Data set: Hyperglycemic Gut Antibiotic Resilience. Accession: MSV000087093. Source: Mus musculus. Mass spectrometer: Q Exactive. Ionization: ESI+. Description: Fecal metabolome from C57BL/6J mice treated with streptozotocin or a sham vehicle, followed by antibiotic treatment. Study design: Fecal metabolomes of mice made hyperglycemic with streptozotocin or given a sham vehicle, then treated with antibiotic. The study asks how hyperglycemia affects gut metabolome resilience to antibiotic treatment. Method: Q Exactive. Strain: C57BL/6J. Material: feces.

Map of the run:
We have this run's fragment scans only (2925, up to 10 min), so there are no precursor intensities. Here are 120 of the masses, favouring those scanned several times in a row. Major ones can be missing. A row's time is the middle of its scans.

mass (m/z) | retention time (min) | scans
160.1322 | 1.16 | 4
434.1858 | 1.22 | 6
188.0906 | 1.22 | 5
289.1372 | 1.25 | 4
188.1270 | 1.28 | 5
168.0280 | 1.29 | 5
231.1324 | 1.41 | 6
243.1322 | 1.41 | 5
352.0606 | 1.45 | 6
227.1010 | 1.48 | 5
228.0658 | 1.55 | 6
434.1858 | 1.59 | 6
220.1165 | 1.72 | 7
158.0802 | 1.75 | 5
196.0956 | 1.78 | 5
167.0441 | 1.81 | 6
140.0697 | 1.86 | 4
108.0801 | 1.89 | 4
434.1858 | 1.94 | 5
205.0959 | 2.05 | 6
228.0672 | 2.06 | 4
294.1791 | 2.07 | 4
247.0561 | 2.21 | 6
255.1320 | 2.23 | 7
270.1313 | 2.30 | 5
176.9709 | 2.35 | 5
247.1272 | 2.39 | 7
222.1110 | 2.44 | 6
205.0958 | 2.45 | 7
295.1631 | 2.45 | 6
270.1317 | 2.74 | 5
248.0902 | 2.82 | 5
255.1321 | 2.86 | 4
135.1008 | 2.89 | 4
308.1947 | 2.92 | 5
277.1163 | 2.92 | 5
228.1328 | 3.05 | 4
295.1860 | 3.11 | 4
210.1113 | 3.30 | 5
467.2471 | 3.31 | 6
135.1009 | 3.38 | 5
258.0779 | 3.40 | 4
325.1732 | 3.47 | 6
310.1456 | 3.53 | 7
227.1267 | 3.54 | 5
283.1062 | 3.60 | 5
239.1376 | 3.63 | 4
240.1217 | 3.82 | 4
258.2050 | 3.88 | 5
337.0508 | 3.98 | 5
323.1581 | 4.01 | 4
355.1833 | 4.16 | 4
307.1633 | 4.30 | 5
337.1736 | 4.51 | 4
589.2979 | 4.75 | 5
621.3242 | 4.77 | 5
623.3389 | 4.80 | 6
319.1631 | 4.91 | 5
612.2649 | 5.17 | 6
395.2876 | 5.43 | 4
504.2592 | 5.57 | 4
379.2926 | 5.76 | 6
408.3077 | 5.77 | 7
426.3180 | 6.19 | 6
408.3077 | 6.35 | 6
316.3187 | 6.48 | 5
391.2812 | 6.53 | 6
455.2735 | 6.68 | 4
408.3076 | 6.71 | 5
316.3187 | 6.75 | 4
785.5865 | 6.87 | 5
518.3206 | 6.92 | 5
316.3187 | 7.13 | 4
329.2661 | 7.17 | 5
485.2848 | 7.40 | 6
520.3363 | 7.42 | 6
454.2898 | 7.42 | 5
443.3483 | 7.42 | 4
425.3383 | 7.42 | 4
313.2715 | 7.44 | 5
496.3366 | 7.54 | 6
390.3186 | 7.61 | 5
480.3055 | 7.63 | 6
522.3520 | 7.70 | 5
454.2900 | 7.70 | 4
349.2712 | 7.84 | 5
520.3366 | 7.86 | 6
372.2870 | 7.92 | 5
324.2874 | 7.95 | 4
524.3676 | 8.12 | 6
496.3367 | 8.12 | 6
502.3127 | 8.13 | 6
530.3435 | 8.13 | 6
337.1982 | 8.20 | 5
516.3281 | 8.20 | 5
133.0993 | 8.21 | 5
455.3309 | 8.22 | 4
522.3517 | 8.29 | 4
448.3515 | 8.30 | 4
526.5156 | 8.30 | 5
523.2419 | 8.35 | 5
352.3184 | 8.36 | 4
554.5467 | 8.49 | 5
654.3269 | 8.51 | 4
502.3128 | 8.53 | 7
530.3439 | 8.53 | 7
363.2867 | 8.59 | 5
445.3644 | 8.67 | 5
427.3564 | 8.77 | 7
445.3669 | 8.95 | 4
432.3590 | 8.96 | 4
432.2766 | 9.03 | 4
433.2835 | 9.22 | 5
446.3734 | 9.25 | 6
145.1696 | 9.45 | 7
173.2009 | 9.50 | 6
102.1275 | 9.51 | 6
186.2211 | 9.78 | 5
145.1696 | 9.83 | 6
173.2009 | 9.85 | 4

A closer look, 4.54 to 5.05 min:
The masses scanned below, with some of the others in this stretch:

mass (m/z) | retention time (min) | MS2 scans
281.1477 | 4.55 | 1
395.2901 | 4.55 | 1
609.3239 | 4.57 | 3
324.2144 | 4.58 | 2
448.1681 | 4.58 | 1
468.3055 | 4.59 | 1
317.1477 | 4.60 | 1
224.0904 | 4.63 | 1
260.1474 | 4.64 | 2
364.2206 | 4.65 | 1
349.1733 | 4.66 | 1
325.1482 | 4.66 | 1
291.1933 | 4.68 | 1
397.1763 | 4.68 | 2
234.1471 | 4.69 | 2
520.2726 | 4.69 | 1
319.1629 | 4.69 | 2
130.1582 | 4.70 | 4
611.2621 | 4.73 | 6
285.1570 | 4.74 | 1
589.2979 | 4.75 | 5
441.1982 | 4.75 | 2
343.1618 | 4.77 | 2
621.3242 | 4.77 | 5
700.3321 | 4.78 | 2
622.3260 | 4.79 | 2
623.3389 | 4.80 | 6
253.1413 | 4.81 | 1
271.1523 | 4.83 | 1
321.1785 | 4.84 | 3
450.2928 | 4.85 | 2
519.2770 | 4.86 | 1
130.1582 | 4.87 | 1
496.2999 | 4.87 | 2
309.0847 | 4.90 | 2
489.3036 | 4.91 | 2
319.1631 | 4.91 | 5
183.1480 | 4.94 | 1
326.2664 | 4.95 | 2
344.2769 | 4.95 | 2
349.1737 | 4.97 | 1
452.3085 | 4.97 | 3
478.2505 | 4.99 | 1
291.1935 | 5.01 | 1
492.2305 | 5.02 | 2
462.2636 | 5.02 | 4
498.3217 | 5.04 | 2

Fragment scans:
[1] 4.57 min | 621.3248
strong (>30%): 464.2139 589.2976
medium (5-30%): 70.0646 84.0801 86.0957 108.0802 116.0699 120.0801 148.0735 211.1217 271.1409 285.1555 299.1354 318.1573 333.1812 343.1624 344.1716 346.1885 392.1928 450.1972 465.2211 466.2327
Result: Ion C34H45N4O7+, likely [M+H]+ of C34H44N4O7; structure open. This scan alone may not settle the call.
Possible structures for C34H44N4O7 [M+H]+ (probability): CCC1=C(C)C(Cc2[nH]c(C=C3N=C(C=C4NC(=O)C(C)C4C(C)OC)C(C)=C3CCC(=O)O)c(CCC(=O)O)c2C)NC1=O (in silico) 0.06 | CCC1=C(C)C(=O)NC1Cc1[nH]c(C=C2N=C(C=C3NC(=O)C(C)C3C(C)OC)C(C)=C2CCC(=O)O)c(CCC(=O)O)c1C (in silico) 0.04 | none of these 0.90
Fragment ions: 589.2976: C33H41N4O6+ (loss of CH4O) | 466.2327: C31H32NO3+ | 465.2211: C26H31N3O5+• | 464.2139: C26H30N3O5+ | 450.1972: C25H28N3O5+ | 392.1928: C23H26N3O3+ | 346.1885: C22H24N3O+ | 344.1716: C22H22N3O+ | 343.1624: C19H23N2O4+ | 333.1812: C23H25O2+ | 318.1573: C20H20N3O+ | 299.1354: C17H19N2O3+ | 271.1409: C16H19N2O2+ | 211.1217: C14H15N2+ | 120.0801: C8H10N+ | 116.0699: C5H10NO2+ | 108.0802: C7H10N+ | 86.0957: C5H12N+ | 84.0801: C5H10N+ | 70.0646: C4H8N+

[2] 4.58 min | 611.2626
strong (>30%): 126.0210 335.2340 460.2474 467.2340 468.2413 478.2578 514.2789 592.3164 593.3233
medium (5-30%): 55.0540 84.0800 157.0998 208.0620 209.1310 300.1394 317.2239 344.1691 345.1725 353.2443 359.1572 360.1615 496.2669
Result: Ion C26H47N2O10S2+, likely [M+NH4]+ of C26H43NO10S2; structure open. This scan alone may not settle the call.
Fragment ions: 514.2789: C26H44NO7S+ (loss of H3NO3S) | 468.2413: C21H42NO6S2+ | 460.2474: C23H40O7S+• | 360.1615: C16H26NO8+ | 345.1725: C13H29O10+ | 300.1394: C18H22NOS+ | 208.0620: C7H14NO4S+ | 157.0998: C12H13+ | 126.0210: C2H8NO3S+ | 84.0800: C5H10N+ | 55.0540: C4H7+

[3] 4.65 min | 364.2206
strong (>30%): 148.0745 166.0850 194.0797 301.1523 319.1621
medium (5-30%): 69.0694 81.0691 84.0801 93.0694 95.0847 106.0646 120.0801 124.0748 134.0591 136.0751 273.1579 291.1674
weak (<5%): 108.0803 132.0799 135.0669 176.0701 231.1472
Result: Neutral losses: C2H7N to 319.1621, C3H9NO2 to 273.1579. Candidate ion formulas, none certain: C19H30N3O4+, score 0.70. The first would be C19H29N3O4 as [M+H]+. If C19H30N3O4+: fragments: 319.1621 C17H23N2O4+, 301.1523 C17H21N2O3+, 291.1674 C16H23N2O3+, 273.1579 C16H21N2O2+, 231.1472 C14H19N2O+, 194.0797 C10H12NO3+, 176.0701 C10H10NO2+, 166.0850 C9H12NO2+, 148.0745 C9H10NO+, 136.0751 C8H10NO+, 134.0591 C8H8NO+, 132.0799 C9H10N+, 124.0748 C7H10NO+, 120.0801 C8H10N+, 108.0803 C7H10N+, 106.0646 C7H8N+, 95.0847 C7H11+, 93.0694 C7H9+, 84.0801 C5H10N+, 81.0691 C6H9+, 69.0694 C5H9+.

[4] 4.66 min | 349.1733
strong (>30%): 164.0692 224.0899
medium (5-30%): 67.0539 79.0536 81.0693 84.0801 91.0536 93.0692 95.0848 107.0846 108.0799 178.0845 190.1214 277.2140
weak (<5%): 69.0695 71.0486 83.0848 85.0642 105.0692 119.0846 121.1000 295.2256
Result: Candidate ion formulas, none certain: C18H25N2O5+, score 0.61. The first would be C18H24N2O5 as [M+H]+. If C18H25N2O5+: peaks explained: 224.0899 C11H14NO4+, 190.1214 C12H16NO+, 178.0845 C10H12NO2+, 164.0692 C9H10NO2+, 121.1000 C9H13+, 119.0846 C9H11+, 108.0799 C7H10N+, 107.0846 C8H11+, 105.0692 C8H9+, 95.0848 C7H11+, 93.0692 C7H9+, 91.0536 C7H7+, 85.0642 C5H9O+, 84.0801 C5H10N+, 83.0848 C6H11+, 81.0693 C6H9+, 79.0536 C6H7+, 67.0539 C5H7+.

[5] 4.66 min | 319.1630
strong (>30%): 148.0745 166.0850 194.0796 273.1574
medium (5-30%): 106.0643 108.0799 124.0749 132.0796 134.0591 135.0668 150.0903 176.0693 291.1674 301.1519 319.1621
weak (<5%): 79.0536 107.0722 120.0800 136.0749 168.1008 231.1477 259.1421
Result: Ion formula C17H23N2O4+; adduct and structure open.
Fragment ions: 319.1621: precursor | 301.1519: C17H21N2O3+ (loss of H2O) | 291.1674: C16H23N2O3+ (loss of CO) | 273.1574: C16H21N2O2+ (loss of CH2O2) | 231.1477: C14H19N2O+ (loss of C3H4O3) | 194.0796: C10H12NO3+ | 176.0693: C10H10NO2+ | 166.0850: C9H12NO2+ | 150.0903: C9H12NO+ | 148.0745: C9H10NO+ | 136.0749: C8H10NO+ | 134.0591: C8H8NO+ | 132.0796: C9H10N+ | 124.0749: C7H10NO+ | 108.0799: C7H10N+ | 106.0643: C7H8N+

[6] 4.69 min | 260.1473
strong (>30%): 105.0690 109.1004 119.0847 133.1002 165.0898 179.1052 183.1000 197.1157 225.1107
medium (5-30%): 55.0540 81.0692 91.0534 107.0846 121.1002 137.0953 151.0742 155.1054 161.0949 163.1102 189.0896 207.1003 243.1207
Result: Ion formula C12H22NO5+; adduct and structure open.
Fragment ions: 243.1207: C12H19O5+ (loss of NH3) | 225.1107: C12H17O4+ (loss of H2O + NH3) | 207.1003: C12H15O3+ (loss of 2 H2O + NH3) | 197.1157: C11H17O3+ (loss of CH5NO2) | 189.0896: C12H13O2+ | 183.1000: C10H15O3+ (loss of C2H7NO2) | 179.1052: C11H15O2+ | 165.0898: C10H13O2+ | 163.1102: C11H15O+ | 161.0949: C11H13O+ | 155.1054: C9H15O2+ | 151.0742: C9H11O2+ | 137.0953: C9H13O+ | 133.1002: C10H13+ | 121.1002: C9H13+ | 119.0847: C9H11+ | 109.1004: C8H13+ | 107.0846: C8H11+ | 105.0690: C8H9+ | 91.0534: C7H7+ | 81.0692: C6H9+ | 55.0540: C4H7+

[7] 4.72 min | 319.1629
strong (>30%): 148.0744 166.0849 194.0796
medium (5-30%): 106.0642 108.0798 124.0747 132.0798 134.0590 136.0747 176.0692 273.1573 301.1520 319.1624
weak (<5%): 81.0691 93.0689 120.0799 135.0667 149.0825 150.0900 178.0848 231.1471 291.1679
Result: Ion formula C17H23N2O4+; adduct and structure open.
Fragment ions: 319.1624: precursor | 301.1520: C17H21N2O3+ (loss of H2O) | 291.1679: C16H23N2O3+ (loss of CO) | 273.1573: C16H21N2O2+ (loss of CH2O2) | 194.0796: C10H12NO3+ | 176.0692: C10H10NO2+ | 166.0849: C9H12NO2+ | 150.0900: C9H12NO+ | 148.0744: C9H10NO+ | 136.0747: C8H10NO+ | 134.0590: C8H8NO+ | 132.0798: C9H10N+ | 124.0747: C7H10NO+ | 108.0798: C7H10N+ | 106.0642: C7H8N+

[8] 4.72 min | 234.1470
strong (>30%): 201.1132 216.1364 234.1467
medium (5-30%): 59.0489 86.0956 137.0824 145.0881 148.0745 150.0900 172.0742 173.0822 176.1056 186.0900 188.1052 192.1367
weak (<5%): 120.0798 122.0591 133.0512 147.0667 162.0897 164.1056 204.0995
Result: Ion formula C14H20NO2+; adduct and structure open.
Fragment ions: 234.1467: precursor | 216.1364: C14H18NO+ (loss of H2O) | 201.1132: C13H15NO+• | 192.1367: C12H18NO+ (loss of C2H2O) | 188.1052: C12H14NO+ (loss of C2H6O) | 186.0900: C12H12NO+ | 176.1056: C11H14NO+ (loss of C3H6O) | 173.0822: C11H11NO+• | 172.0742: C11H10NO+ | 164.1056: C10H14NO+ (loss of C4H6O) | 162.0897: C10H12NO+ (loss of C4H8O) | 150.0900: C9H12NO+ (loss of C5H8O) | 148.0745: C9H10NO+ (loss of C5H10O) | 122.0591: C7H8NO+ | 86.0956: C5H12N+ | 59.0489: C3H7O+

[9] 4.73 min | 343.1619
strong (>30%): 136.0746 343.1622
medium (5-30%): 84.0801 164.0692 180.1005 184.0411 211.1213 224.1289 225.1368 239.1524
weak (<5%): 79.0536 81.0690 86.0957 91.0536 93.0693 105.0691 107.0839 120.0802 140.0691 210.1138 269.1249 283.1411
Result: Ion formula C19H23N2O4+; adduct and structure open. Possibly formed in the source.
Fragment ions: 343.1622: precursor | 283.1411: C17H19N2O2+ (loss of C2H4O2) | 239.1524: C16H19N2+ | 225.1368: C15H17N2+ | 224.1289: C15H16N2+• | 211.1213: C14H15N2+ | 210.1138: C14H14N2+• | 180.1005: C10H14NO2+ | 164.0692: C9H10NO2+ | 140.0691: C7H10NO2+ | 136.0746: C8H10NO+ | 120.0802: C8H10N+ | 107.0839: C8H11+ | 105.0691: C8H9+ | 93.0693: C7H9+ | 91.0536: C7H7+ | 86.0957: C5H12N+ | 84.0801: C5H10N+ | 81.0690: C6H9+ | 79.0536: C6H7+

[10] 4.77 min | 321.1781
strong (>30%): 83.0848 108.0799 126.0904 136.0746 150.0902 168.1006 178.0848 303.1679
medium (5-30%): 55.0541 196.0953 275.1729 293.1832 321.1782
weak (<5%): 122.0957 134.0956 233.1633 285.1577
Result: Ion C17H25N2O4+, likely [M+H]+ of C17H24N2O4; structure open.
Fragment ions: 321.1782: precursor | 303.1679: C17H23N2O3+ (loss of H2O) | 293.1832: C16H25N2O3+ (loss of CO) | 275.1729: C16H23N2O2+ (loss of CH2O2) | 233.1633: C14H21N2O+ (loss of C3H4O3) | 196.0953: C10H14NO3+ | 178.0848: C10H12NO2+ | 168.1006: C9H14NO2+ | 150.0902: C9H12NO+ | 136.0746: C8H10NO+ | 126.0904: C7H12NO+ | 122.0957: C8H12N+ | 108.0799: C7H10N+ | 83.0848: C6H11+ | 55.0541: C4H7+

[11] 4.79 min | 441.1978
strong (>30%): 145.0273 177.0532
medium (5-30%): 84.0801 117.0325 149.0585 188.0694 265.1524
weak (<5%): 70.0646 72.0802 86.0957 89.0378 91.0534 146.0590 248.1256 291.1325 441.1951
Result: Tentative: Diferuloyl putrescine (C24H28N2O6, [M+H]+), COc1cc(C=CC(=O)NCCCCNC(=O)C=Cc2ccc(O)c(OC)c2)ccc1O, or a close isomer. (Phenols).
Fragment ions: 441.1951: precursor | 265.1524: C14H21N2O3+ | 248.1256: C14H18NO3+ | 177.0532: C10H9O3+ | 149.0585: C9H9O2+ | 145.0273: C9H5O2+ | 117.0325: C8H5O+

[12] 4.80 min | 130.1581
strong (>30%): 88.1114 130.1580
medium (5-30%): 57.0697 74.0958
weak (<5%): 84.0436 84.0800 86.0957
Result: Ion formula C8H20N+; adduct and structure open. Likely class: Organonitrogen compounds.
Fragment ions: 130.1580: precursor | 88.1114: C5H14N+ (loss of C3H6) | 86.0957: C5H12N+ (loss of C3H8) | 74.0958: C4H12N+ (loss of C4H8) | 57.0697: C4H9+ (loss of C4H11N)

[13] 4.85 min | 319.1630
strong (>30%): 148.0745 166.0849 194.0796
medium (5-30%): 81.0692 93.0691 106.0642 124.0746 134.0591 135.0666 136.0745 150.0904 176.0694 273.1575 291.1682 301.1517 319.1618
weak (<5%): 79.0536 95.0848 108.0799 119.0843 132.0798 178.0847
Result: Ion C17H23N2O4+, likely [M+H]+ of C17H22N2O4; structure open.
Fragment ions: 319.1618: precursor | 301.1517: C17H21N2O3+ (loss of H2O) | 291.1682: C16H23N2O3+ (loss of CO) | 273.1575: C16H21N2O2+ (loss of CH2O2) | 194.0796: C10H12NO3+ | 176.0694: C10H10NO2+ | 166.0849: C9H12NO2+ | 150.0904: C9H12NO+ | 148.0745: C9H10NO+ | 136.0745: C8H10NO+ | 134.0591: C8H8NO+ | 132.0798: C9H10N+ | 124.0746: C7H10NO+ | 108.0799: C7H10N+ | 106.0642: C7H8N+ | 95.0848: C7H11+ | 93.0691: C7H9+ | 81.0692: C6H9+ | 79.0536: C6H7+

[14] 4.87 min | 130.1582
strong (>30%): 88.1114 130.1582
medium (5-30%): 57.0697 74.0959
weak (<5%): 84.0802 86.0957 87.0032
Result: Ion formula C8H20N+; adduct and structure open. Likely class: Organonitrogen compounds.
Fragment ions: 130.1582: precursor | 88.1114: C5H14N+ (loss of C3H6) | 86.0957: C5H12N+ (loss of C3H8) | 74.0959: C4H12N+ (loss of C4H8) | 57.0697: C4H9+ (loss of C4H11N)

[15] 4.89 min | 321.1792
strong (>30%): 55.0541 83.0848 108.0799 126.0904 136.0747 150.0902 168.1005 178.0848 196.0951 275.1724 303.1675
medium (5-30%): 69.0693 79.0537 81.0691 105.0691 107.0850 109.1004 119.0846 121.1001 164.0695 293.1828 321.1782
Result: Ion C17H25N2O4+, likely [M+H]+ of C17H24N2O4; structure open.
Fragment ions: 321.1782: precursor | 303.1675: C17H23N2O3+ (loss of H2O) | 293.1828: C16H25N2O3+ (loss of CO) | 275.1724: C16H23N2O2+ (loss of CH2O2) | 196.0951: C10H14NO3+ | 178.0848: C10H12NO2+ | 168.1005: C9H14NO2+ | 164.0695: C9H10NO2+ | 150.0902: C9H12NO+ | 136.0747: C8H10NO+ | 126.0904: C7H12NO+ | 121.1001: C9H13+ | 119.0846: C9H11+ | 109.1004: C8H13+ | 108.0799: C7H10N+ | 107.0850: C8H11+ | 105.0691: C8H9+ | 83.0848: C6H11+ | 81.0691: C6H9+ | 79.0537: C6H7+ | 69.0693: C5H9+ | 55.0541: C4H7+

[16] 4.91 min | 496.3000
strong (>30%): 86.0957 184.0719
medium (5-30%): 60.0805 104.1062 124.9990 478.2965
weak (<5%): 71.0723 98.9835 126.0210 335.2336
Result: Lipid PC 15:0 (C23H46NO8P, [M+H]+); chains and positions are not fixed.
Fragment ions: 184.0719: C5H15NO4P+ | 124.9990: C2H6O4P+ | 104.1062: C5H14NO+ | 86.0957: C5H12N+ | 60.0805: C3H10N+

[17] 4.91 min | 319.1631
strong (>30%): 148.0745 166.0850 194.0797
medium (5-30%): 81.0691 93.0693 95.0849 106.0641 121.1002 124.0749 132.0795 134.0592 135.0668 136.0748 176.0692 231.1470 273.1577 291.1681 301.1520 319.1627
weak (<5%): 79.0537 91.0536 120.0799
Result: Ion C17H23N2O4+, likely [M+H]+ of C17H22N2O4; structure open.
Fragment ions: 319.1627: precursor | 301.1520: C17H21N2O3+ (loss of H2O) | 291.1681: C16H23N2O3+ (loss of CO) | 273.1577: C16H21N2O2+ (loss of CH2O2) | 231.1470: C14H19N2O+ (loss of C3H4O3) | 194.0797: C10H12NO3+ | 176.0692: C10H10NO2+ | 166.0850: C9H12NO2+ | 148.0745: C9H10NO+ | 136.0748: C8H10NO+ | 134.0592: C8H8NO+ | 132.0795: C9H10N+ | 124.0749: C7H10NO+ | 121.1002: C9H13+ | 120.0799: C8H10N+ | 106.0641: C7H8N+ | 95.0849: C7H11+ | 93.0693: C7H9+ | 91.0536: C7H7+ | 81.0691: C6H9+ | 79.0537: C6H7+

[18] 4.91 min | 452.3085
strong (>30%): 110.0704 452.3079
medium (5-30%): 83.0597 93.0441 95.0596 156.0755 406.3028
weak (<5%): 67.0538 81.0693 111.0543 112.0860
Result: Ion C24H42N3O5+, likely [M+H]+ of C24H41N3O5; structure open. Likely class: Carboxylic acids and derivatives.
Possible structures for C24H41N3O5 [M+H]+ (probability): O=C(O)CCCCCCCCCCCCCCCCC(=O)NC(Cc1cnc[nH]1)C(=O)O (in silico) 0.09 | O=C(CCCCCCCC1OC1CCCCCCCCO)NC(Cc1cnc[nH]1)C(=O)O (in silico) 0.05 | none of these 0.86
Fragment ions: 452.3079: precursor | 406.3028: C23H40N3O3+ (loss of CH2O2) | 156.0755: C6H10N3O2+ | 112.0860: C5H10N3+ | 110.0704: C5H8N3+ | 95.0596: C5H7N2+ | 93.0441: C5H5N2+ | 83.0597: C4H7N2+

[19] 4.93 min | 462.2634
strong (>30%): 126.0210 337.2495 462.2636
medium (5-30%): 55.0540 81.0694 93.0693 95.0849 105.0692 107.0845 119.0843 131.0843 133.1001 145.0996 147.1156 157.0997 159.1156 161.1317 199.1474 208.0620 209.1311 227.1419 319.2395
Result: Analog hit: Taurocholic acid | CC(CCC(O)=NCCS(=O)(=O)O)C1CCC2C3C(O)CC4CC(O)CCC4(C)C3CC(O)C12C | [M+H-2H2O]+ | delta -18.0106 | -H2O. 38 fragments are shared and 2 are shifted. Ion formula C26H40NO4S+. The formula is firmer than the structure.
Fragment ions: 462.2636: precursor | 337.2495: C24H33O+ | 319.2395: C24H31+ | 209.1311: C16H17+ | 208.0620: C7H14NO4S+ | 199.1474: C15H19+ | 161.1317: C12H17+ | 159.1156: C12H15+ | 157.0997: C12H13+ | 147.1156: C11H15+ | 145.0996: C11H13+ | 133.1001: C10H13+ | 131.0843: C10H11+ | 126.0210: C2H8NO3S+ | 119.0843: C9H11+ | 107.0845: C8H11+ | 105.0692: C8H9+ | 95.0849: C7H11+ | 93.0693: C7H9+ | 81.0694: C6H9+ | 55.0540: C4H7+

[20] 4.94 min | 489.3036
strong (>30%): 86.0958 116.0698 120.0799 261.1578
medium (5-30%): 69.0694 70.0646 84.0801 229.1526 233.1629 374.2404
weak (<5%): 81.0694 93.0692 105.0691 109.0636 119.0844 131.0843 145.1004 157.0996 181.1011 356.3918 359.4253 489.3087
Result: Ion C26H41N4O5+, likely [M+H]+ of C26H40N4O5; structure open. Likely class: Polypeptides.
Possible structures for C26H40N4O5 [M+H]+ (probability): CCC(C)C(N)C(=O)NC(Cc1ccccc1)C(=O)NC(C(=O)N1CCCC1C(=O)O)C(C)CC (in silico) 0.09 | CCC(C)C(N)C(=O)NC(Cc1ccccc1)C(=O)NC(CC(C)C)C(=O)N1CCCC1C(=O)O (in silico) 0.03 | CCC(C)C(NC(=O)C(Cc1ccccc1)NC(=O)C(N)CC(C)C)C(=O)N1CCCC1C(=O)O (in silico) 0.03 | none of these 0.85
Fragment ions: 489.3087: precursor | 374.2404: C21H32N3O3+ | 261.1578: C15H21N2O2+ | 233.1629: C14H21N2O+ | 229.1526: C11H21N2O3+ | 120.0799: C8H10N+ | 116.0698: C5H10NO2+ | 86.0958: C5H12N+ | 84.0801: C5H10N+ | 70.0646: C4H8N+ | 69.0694: C5H9+

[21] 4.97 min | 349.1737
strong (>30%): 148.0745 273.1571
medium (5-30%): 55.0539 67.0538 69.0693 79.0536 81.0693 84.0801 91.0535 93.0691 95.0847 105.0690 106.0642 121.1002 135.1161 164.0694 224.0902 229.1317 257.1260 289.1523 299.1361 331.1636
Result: Best ion formula, uncertain: C18H25N2O5+.
Fragment ions: 331.1636: C18H23N2O4+ (loss of H2O) | 299.1361: C17H19N2O3+ | 289.1523: C16H21N2O3+ (loss of C2H4O2) | 273.1571: C16H21N2O2+ (loss of C2H4O3) | 257.1260: C15H17N2O2+ (loss of C3H8O3) | 229.1317: C14H17N2O+ | 224.0902: C11H14NO4+ | 164.0694: C9H10NO2+ | 148.0745: C9H10NO+ | 135.1161: C10H15+ | 121.1002: C9H13+ | 106.0642: C7H8N+ | 105.0690: C8H9+ | 95.0847: C7H11+ | 93.0691: C7H9+ | 91.0535: C7H7+ | 84.0801: C5H10N+ | 81.0693: C6H9+ | 79.0536: C6H7+ | 69.0693: C5H9+ | 67.0538: C5H7+ | 55.0539: C4H7+

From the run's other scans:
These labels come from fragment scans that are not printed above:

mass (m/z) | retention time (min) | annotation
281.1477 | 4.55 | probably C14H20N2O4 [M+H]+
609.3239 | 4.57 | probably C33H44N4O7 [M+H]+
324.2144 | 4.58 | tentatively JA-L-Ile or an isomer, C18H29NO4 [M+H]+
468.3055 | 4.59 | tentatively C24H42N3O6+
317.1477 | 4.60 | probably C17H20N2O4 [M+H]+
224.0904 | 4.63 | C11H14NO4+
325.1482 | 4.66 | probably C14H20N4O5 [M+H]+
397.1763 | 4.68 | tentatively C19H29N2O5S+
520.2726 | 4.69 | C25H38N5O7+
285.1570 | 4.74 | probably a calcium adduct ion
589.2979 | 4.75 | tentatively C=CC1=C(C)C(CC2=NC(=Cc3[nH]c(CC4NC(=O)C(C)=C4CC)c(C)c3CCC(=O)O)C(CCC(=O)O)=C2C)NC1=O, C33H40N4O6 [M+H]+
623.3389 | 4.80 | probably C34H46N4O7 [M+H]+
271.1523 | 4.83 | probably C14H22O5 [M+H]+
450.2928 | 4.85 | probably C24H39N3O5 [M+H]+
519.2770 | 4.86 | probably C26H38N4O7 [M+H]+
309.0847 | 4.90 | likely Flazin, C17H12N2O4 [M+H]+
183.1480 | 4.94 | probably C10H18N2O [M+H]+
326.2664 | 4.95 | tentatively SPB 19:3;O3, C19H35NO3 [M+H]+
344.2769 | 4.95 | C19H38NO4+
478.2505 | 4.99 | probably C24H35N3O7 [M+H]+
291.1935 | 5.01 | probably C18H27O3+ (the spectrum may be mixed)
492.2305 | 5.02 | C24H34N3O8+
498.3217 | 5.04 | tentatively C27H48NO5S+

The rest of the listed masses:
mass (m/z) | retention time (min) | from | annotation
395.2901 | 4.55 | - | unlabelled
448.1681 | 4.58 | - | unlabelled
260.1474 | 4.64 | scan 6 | C12H22NO5+
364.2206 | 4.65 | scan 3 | unlabelled
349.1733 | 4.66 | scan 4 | unlabelled
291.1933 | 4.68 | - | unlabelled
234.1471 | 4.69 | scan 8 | C14H20NO2+
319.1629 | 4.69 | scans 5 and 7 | C17H23N2O4+
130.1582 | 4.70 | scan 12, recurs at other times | C8H20N+ (perhaps background, or a peak's tail)
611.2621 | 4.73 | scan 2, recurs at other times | probably C26H43NO10S2 [M+NH4]+ (perhaps background, or a peak's tail)
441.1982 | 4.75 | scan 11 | tentatively Diferuloyl putrescine or an isomer, C24H28N2O6 [M+H]+
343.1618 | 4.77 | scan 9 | probably C19H23N2O4+
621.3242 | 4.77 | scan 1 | probably C34H44N4O7 [M+H]+
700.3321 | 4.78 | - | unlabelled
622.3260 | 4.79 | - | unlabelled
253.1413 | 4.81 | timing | probably [M+H-H2O]+ of the molecule that gives 271.1523 (C14H22O5)
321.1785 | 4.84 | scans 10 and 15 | probably C17H24N2O4 [M+H]+
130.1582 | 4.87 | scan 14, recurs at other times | C8H20N+ (perhaps background, or a peak's tail)
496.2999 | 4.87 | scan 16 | PC 15:0, C23H46NO8P [M+H]+
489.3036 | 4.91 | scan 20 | probably C26H40N4O5 [M+H]+
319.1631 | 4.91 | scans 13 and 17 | probably C17H22N2O4 [M+H]+
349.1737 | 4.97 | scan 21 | tentatively C18H25N2O5+
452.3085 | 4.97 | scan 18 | probably C24H41N3O5 [M+H]+
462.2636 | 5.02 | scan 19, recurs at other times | C26H40NO4S+ (perhaps background, or a peak's tail)

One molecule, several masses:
- At 4.83 min, 2 masses probably come from one molecule, C14H22O5: 271.1523 [M+H]+ and 253.1413 [M+H-H2O]+.